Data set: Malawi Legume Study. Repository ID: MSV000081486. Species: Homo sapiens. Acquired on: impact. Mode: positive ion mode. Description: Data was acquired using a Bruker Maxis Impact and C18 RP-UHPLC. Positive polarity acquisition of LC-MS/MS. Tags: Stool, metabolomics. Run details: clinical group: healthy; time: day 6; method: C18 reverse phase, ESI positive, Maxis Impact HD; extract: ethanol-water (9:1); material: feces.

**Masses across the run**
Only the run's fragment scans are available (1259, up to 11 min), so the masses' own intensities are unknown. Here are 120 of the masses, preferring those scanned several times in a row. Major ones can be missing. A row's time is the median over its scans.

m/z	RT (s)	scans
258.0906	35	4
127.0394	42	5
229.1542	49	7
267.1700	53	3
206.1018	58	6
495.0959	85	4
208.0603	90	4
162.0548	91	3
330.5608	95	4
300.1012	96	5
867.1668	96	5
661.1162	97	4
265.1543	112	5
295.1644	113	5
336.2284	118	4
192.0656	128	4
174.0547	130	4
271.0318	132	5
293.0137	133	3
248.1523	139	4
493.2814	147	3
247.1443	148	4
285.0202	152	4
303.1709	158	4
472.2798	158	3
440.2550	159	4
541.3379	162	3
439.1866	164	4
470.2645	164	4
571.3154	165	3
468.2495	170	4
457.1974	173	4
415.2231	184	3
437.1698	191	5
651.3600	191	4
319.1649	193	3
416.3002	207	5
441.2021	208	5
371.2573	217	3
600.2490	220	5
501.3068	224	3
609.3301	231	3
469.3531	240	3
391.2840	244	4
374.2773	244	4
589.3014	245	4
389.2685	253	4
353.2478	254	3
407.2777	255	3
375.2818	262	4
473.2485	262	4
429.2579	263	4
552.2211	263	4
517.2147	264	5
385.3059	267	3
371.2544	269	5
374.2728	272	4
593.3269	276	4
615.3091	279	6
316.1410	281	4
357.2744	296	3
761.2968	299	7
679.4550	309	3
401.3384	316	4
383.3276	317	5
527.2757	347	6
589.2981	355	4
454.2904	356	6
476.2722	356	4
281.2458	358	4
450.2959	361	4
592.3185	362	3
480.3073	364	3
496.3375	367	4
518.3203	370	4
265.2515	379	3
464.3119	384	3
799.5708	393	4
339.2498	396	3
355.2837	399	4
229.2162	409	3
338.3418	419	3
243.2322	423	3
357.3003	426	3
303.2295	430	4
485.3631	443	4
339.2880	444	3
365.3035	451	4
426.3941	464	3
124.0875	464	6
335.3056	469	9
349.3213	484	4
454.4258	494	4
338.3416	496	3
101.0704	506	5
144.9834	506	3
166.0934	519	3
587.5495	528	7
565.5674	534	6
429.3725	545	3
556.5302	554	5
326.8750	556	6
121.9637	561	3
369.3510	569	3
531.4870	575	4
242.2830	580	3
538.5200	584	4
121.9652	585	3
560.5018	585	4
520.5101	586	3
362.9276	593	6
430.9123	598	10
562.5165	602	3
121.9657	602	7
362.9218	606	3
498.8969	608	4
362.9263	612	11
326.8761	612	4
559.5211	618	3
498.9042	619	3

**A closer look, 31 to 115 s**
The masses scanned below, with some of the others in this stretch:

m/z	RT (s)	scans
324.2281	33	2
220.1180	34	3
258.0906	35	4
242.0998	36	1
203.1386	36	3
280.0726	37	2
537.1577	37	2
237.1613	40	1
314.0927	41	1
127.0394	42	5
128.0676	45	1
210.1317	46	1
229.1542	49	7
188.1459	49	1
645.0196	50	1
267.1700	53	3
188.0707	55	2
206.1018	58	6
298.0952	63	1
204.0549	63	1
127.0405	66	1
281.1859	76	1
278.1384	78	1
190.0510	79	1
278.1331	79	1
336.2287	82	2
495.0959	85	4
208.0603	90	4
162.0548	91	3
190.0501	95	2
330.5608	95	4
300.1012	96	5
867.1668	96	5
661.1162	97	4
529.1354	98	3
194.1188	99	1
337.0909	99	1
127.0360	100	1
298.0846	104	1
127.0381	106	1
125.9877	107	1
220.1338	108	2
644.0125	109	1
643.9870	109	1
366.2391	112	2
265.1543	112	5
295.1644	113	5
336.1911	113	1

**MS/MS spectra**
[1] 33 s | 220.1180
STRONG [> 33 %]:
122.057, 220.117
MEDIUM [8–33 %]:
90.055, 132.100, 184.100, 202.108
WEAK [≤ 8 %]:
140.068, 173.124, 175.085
[M+H]+ of C9H17NO5, probably pantothenic acid, CC(C)(CO)C(O)C(=O)NCCC(=O)O. Likely class: Organooxygen compounds.
Peaks:
- 220.117 = C9H18NO5+ precursor
- 202.108 = C9H16NO4+ (loss of H2O)
- 90.055 = C3H8NO2+
Chance of each structure for C9H17NO5 [M+H]+:
- pantothenic acid, CC(C)(CO)C(O)C(=O)NCCC(=O)O, p=0.88
- not listed, p=0.12

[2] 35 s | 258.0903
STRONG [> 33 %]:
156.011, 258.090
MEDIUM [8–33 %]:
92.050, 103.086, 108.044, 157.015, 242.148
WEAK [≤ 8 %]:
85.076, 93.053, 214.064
C10H16N3O3S+; most likely C10H15N3O3S as [M+H]+. No structure assigned. Likely class: Benzene and substituted derivatives.
Peaks:
- 258.090 = C10H16N3O3S+ precursor
- 214.064 = C8H12N3O2S+ (loss of C2H4O)
- 156.011 = C6H6NO2S+
- 108.044 = C6H6NO+
- 103.086 = C4H11N2O+
- 92.050 = C6H6N+
- 85.076 = C4H9N2+

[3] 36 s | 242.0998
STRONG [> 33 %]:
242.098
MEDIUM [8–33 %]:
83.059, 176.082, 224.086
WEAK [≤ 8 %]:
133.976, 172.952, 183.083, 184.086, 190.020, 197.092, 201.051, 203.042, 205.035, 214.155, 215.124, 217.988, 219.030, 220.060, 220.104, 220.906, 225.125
Elutes with scan 1, and the two masses fit one molecule, C9H17NO5, as [M+H]+ there and [M+Na]+ here. That would make the ion C9H17NNaO5+.

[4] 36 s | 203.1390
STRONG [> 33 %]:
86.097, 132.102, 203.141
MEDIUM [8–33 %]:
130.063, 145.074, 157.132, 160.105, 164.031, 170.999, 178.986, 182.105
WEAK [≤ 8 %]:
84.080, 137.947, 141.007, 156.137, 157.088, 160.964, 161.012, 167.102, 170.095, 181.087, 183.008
C9H19N2O3+; most likely C9H18N2O3 as [M+H]+. No structure assigned. Likely class: Carboxylic acids and derivatives.
Peaks:
- 203.141 = C9H19N2O3+ precursor
- 132.102 = C6H14NO2+ (loss of C3H5NO)
- 86.097 = C5H12N+
- 84.080 = C5H10N+
Chance of each structure for C9H18N2O3 [M+H]+:
- Ala-Leu, CC(C)CC(NC(=O)C(C)N)C(=O)O, p=0.35
- Ala-Ile, CCC(C)C(NC(=O)C(C)N)C(=O)O, p=0.30
- not listed, p=0.35

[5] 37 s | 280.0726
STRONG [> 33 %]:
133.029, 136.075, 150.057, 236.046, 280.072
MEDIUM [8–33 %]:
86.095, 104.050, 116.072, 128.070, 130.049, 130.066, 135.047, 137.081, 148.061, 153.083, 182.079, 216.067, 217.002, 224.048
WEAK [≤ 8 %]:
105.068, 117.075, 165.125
Appears at about the same time as scan 2, and together they fit one molecule, C10H15N3O3S, as [M+H]+ there and [M+Na]+ here. That would make the ion C10H15N3NaO3S+.
Peaks:
- 280.072 = C10H15N3NaO3S+ precursor
- 236.046 = C8H11N3NaO2S+ (loss of C2H4O)
- 182.079 = C7H13NNaO3+ (loss of C3H2N2S)
- 136.075 = C8H10NO+
- 135.047 = C5H11O2S+
- 133.029 = C8H5O2+
- 130.066 = C9H8N+
- 130.049 = C5H8NO3+
- 128.070 = C6H10NO2+
- 104.050 = C7H6N+
- 86.095 = C5H12N+

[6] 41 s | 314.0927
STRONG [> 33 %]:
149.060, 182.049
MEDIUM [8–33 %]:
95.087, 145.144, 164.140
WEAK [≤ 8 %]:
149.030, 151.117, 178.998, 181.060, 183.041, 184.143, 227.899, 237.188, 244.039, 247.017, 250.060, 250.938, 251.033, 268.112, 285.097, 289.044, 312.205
Neutral losses: C5H8O4 to 182.049. Fragments with one fitting formula: 95.087 C7H11+.

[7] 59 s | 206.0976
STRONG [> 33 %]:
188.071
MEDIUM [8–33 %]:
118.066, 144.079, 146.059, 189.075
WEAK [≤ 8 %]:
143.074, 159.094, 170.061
Ion formula probably C15H12N+. Possibly formed in the source. Much of the strong signal is not assigned to this ion.

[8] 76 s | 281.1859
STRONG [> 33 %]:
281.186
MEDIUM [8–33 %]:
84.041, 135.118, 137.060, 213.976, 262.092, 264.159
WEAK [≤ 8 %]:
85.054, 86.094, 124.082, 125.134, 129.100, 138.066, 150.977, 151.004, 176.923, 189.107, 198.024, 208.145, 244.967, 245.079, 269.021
C15H25N2O3+; most likely C15H24N2O3 as [M+H]+. No structure assigned.

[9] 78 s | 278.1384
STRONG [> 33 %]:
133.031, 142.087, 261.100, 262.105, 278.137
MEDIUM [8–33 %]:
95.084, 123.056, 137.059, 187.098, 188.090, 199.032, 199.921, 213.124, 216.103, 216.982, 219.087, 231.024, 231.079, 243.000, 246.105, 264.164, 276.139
Ion formula probably C15H20NO4+.

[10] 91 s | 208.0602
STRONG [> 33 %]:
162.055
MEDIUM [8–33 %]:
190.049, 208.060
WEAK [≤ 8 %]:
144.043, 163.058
Composition C10H10NO4+; not identified further.
Peaks:
- 208.060 = C10H10NO4+ precursor
- 190.049 = C10H8NO3+ (loss of H2O)
- 162.055 = C9H8NO2+ (loss of CH2O2)

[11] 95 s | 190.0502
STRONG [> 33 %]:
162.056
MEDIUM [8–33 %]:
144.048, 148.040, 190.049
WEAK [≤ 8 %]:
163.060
Tentatively Kynurenic acid, O=C(O)c1cc(=O)c2ccccc2[nH]1 (C10H7NO3, [M+H]+). Likely class: Quinolines and derivatives. This scan alone may not settle the call.
Peaks:
- 190.049 = C10H8NO3+ precursor
- 162.056 = C9H8NO2+ (loss of CO)
- 148.040 = C8H6NO2+ (loss of C2H2O)
Chance of each structure for C10H7NO3 [M+H]+:
- Kynurenic acid, O=C(O)c1cc(=O)c2ccccc2[nH]1, p=0.51
- 8-hydroxy-2-quinolinecarboxylic acid, O=C(O)c1ccc2cccc(O)c2n1, p=0.05
- not listed, p=0.44

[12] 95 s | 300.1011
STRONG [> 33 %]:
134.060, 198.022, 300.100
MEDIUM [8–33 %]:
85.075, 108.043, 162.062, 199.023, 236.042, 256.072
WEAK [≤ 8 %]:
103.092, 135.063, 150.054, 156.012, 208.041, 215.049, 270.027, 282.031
C12H18N3O4S+; most likely C12H17N3O4S as [M+H]+. No structure assigned. Likely class: Benzene and substituted derivatives.
Peaks:
- 300.100 = C12H18N3O4S+ precursor
- 215.049 = C8H11N2O3S+ (loss of C4H7NO)
- 208.041 = C10H10NO2S+ (loss of C2H8N2O2)
- 198.022 = C8H8NO3S+
- 156.012 = C6H6NO2S+
- 150.054 = C8H8NO2+
- 134.060 = C8H8NO+
- 108.043 = C6H6NO+
- 85.075 = C4H9N2+

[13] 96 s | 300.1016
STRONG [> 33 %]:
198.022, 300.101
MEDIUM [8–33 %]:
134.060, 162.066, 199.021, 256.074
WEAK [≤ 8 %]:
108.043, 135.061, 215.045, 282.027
C12H18N3O4S+; most likely C12H17N3O4S as [M+H]+. No structure assigned.
Peaks:
- 300.101 = C12H18N3O4S+ precursor
- 256.074 = C10H14N3O3S+ (loss of C2H4O)
- 198.022 = C8H8NO3S+
- 162.066 = C8H8N3O+
- 134.060 = C8H8NO+
- 108.043 = C6H6NO+

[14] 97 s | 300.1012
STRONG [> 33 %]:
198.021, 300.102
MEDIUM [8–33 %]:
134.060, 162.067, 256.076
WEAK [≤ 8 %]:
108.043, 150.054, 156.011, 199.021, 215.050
C12H18N3O4S+; most likely C12H17N3O4S as [M+H]+. No structure assigned. Likely class: Benzene and substituted derivatives.
Peaks:
- 300.102 = C12H18N3O4S+ precursor
- 256.076 = C10H14N3O3S+ (loss of C2H4O)
- 215.050 = C8H11N2O3S+ (loss of C4H7NO)
- 198.021 = C8H8NO3S+
- 162.067 = C8H8N3O+
- 156.011 = C6H6NO2S+
- 150.054 = C8H8NO2+
- 134.060 = C8H8NO+
- 108.043 = C6H6NO+

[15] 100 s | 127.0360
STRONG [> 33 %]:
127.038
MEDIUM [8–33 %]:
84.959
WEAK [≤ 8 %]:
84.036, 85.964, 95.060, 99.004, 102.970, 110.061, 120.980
Neutral losses: C2H4 to 99.004.

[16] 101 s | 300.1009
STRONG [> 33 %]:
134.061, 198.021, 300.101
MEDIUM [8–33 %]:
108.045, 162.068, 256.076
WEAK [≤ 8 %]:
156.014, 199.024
C12H18N3O4S+; most likely C12H17N3O4S as [M+H]+. No structure assigned. Likely class: Benzene and substituted derivatives.
Peaks:
- 300.101 = C12H18N3O4S+ precursor
- 256.076 = C10H14N3O3S+ (loss of C2H4O)
- 198.021 = C8H8NO3S+
- 134.061 = C8H8NO+
- 108.045 = C6H6NO+

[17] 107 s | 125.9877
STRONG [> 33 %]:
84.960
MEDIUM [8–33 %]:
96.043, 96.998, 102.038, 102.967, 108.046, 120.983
Reads as calcium adduct ion (CaC3H4NO2+).

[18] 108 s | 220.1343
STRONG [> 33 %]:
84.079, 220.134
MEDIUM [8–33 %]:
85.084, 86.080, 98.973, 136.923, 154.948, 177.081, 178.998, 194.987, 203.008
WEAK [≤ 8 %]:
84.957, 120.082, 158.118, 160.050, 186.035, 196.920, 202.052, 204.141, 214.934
Ion formula probably C13H18NO2+. This scan alone may not settle the call.

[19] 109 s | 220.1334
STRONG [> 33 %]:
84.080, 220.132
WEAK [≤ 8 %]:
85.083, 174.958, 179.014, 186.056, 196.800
C13H18NO2+; most likely C13H17NO2 as [M+H]+. No structure assigned.
Peaks:
- 220.132 = C13H18NO2+ precursor
- 84.080 = C5H10N+

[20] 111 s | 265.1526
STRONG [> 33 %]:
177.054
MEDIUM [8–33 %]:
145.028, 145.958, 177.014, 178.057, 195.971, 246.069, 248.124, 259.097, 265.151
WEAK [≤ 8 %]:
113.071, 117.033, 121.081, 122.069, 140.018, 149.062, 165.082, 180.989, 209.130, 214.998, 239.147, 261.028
Tentatively Feruloylputrescine, COc1cc(C=CC(=O)NCCCCN)ccc1O or a related isomer (C14H20N2O3, [M+H]+). This scan alone may not settle the call.
Peaks:
- 209.130 = C11H17N2O2+ (loss of C3H4O)
- 177.054 = C10H9O3+ (loss of C4H12N2)
- 145.028 = C9H5O2+
- 117.033 = C8H5O+
- 113.071 = C5H9N2O+
Chance of each structure for C14H20N2O3 [M+H]+:
- Feruloylputrescine, COc1cc(C=CC(=O)NCCCCN)ccc1O, p=0.36
- COc1ccc(C=CC(=O)NCCCCN)cc1O, p=0.13
- not listed, p=0.51

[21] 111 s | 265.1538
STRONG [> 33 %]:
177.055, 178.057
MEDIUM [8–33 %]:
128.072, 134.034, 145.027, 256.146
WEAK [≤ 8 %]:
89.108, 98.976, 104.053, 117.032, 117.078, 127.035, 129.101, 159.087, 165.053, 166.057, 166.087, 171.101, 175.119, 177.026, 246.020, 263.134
Likely Feruloylputrescine, COc1cc(C=CC(=O)NCCCCN)ccc1O or a close isomer (C14H20N2O3, [M+H]+).
Peaks:
- 177.055 = C10H9O3+ (loss of C4H12N2)
- 171.101 = C9H15O3+ (loss of C5H6N2)
- 166.087 = C9H12NO2+ (loss of C5H9NO)
- 145.027 = C9H5O2+
- 89.108 = C4H13N2+
Chance of each structure for C14H20N2O3 [M+H]+:
- Feruloylputrescine, COc1cc(C=CC(=O)NCCCCN)ccc1O, p=0.43
- COc1ccc(C=CC(=O)NCCCCN)cc1O, p=0.20
- not listed, p=0.37

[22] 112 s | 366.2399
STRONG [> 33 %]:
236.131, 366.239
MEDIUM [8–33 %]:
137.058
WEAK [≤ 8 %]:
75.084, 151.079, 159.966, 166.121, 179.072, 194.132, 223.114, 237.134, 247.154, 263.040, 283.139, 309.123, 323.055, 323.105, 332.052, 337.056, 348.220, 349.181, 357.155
C19H32N3O4+; most likely C19H31N3O4 as [M+H]+. No structure assigned. Likely class: Phenols. This scan alone may not settle the call.
Chance of each structure for C19H31N3O4 [M+H]+:
- COc1cc(CCC(=O)NCCCNCCCCNC(C)=O)ccc1O (in silico), p=0.18
- not listed, p=0.82

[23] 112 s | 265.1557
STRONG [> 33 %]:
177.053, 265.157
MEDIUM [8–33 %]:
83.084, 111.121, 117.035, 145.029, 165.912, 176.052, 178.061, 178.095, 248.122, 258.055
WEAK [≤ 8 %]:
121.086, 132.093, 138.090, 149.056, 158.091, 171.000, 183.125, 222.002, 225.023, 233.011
Composition C14H21N2O3+; not identified further. Much of the strong signal is not assigned to this ion.

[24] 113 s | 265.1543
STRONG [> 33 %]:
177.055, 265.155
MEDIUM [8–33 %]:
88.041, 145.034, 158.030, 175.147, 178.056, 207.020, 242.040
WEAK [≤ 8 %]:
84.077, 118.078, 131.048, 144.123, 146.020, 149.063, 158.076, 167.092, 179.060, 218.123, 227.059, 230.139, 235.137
Likely Feruloylputrescine, COc1cc(C=CC(=O)NCCCCN)ccc1O or a close isomer (C14H20N2O3, [M+H]+). Likely class: Cinnamic acids and derivatives.
Peaks:
- 265.155 = C14H21N2O3+ precursor
- 177.055 = C10H9O3+ (loss of C4H12N2)
- 175.147 = C13H19+ (loss of CH2N2O3)
- 131.048 = C9H7O+
Chance of each structure for C14H20N2O3 [M+H]+:
- Feruloylputrescine, COc1cc(C=CC(=O)NCCCCN)ccc1O, p=0.43
- COc1ccc(C=CC(=O)NCCCCN)cc1O, p=0.21
- not listed, p=0.36

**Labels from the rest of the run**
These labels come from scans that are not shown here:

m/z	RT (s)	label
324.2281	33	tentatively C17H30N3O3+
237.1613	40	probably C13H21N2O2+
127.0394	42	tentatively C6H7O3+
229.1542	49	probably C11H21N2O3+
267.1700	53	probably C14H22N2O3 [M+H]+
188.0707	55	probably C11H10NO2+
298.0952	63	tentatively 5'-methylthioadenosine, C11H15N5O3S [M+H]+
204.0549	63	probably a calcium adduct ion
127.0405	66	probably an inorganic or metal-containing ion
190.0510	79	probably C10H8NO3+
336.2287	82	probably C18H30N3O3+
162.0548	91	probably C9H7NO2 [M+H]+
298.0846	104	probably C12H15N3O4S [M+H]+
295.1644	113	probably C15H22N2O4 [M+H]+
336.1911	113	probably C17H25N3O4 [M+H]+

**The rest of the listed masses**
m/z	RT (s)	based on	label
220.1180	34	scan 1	likely pantothenic acid, C9H17NO5 [M+H]+
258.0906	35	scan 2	probably C10H15N3O3S [M+H]+
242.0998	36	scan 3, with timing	probably [M+Na]+ of the molecule that gives 220.1180 (likely pantothenic acid)
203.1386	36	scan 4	probably C9H18N2O3 [M+H]+
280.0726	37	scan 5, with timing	probably [M+Na]+ of the molecule that gives 258.0906 (C10H15N3O3S)
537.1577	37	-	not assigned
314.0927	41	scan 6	not assigned
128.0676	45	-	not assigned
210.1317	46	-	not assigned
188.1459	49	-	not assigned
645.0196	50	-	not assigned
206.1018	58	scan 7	tentatively C15H12N+ (the spectrum may be mixed)
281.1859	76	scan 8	probably C15H24N2O3 [M+H]+
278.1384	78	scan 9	tentatively C15H20NO4+
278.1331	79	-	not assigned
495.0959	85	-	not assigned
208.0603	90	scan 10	C10H10NO4+
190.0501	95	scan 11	tentatively Kynurenic acid, C10H7NO3 [M+H]+
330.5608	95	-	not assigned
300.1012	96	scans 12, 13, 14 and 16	probably C12H17N3O4S [M+H]+
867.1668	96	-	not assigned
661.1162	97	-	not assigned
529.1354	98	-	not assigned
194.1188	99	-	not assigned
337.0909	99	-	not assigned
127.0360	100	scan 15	not assigned
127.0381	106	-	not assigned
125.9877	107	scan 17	probably a calcium adduct ion
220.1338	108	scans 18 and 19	probably C13H17NO2 [M+H]+
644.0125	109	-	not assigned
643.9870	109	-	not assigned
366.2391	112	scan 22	probably C19H31N3O4 [M+H]+
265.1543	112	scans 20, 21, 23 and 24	likely Feruloylputrescine or an isomer, C14H20N2O3 [M+H]+

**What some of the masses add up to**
- At 34 s, 2 masses probably come from one molecule, likely pantothenic acid (C9H17NO5): 220.1180 [M+H]+ and 242.0998 [M+Na]+.
- At 35 s, 2 masses probably come from one molecule, C10H15N3O3S: 258.0906 [M+H]+ and 280.0726 [M+Na]+.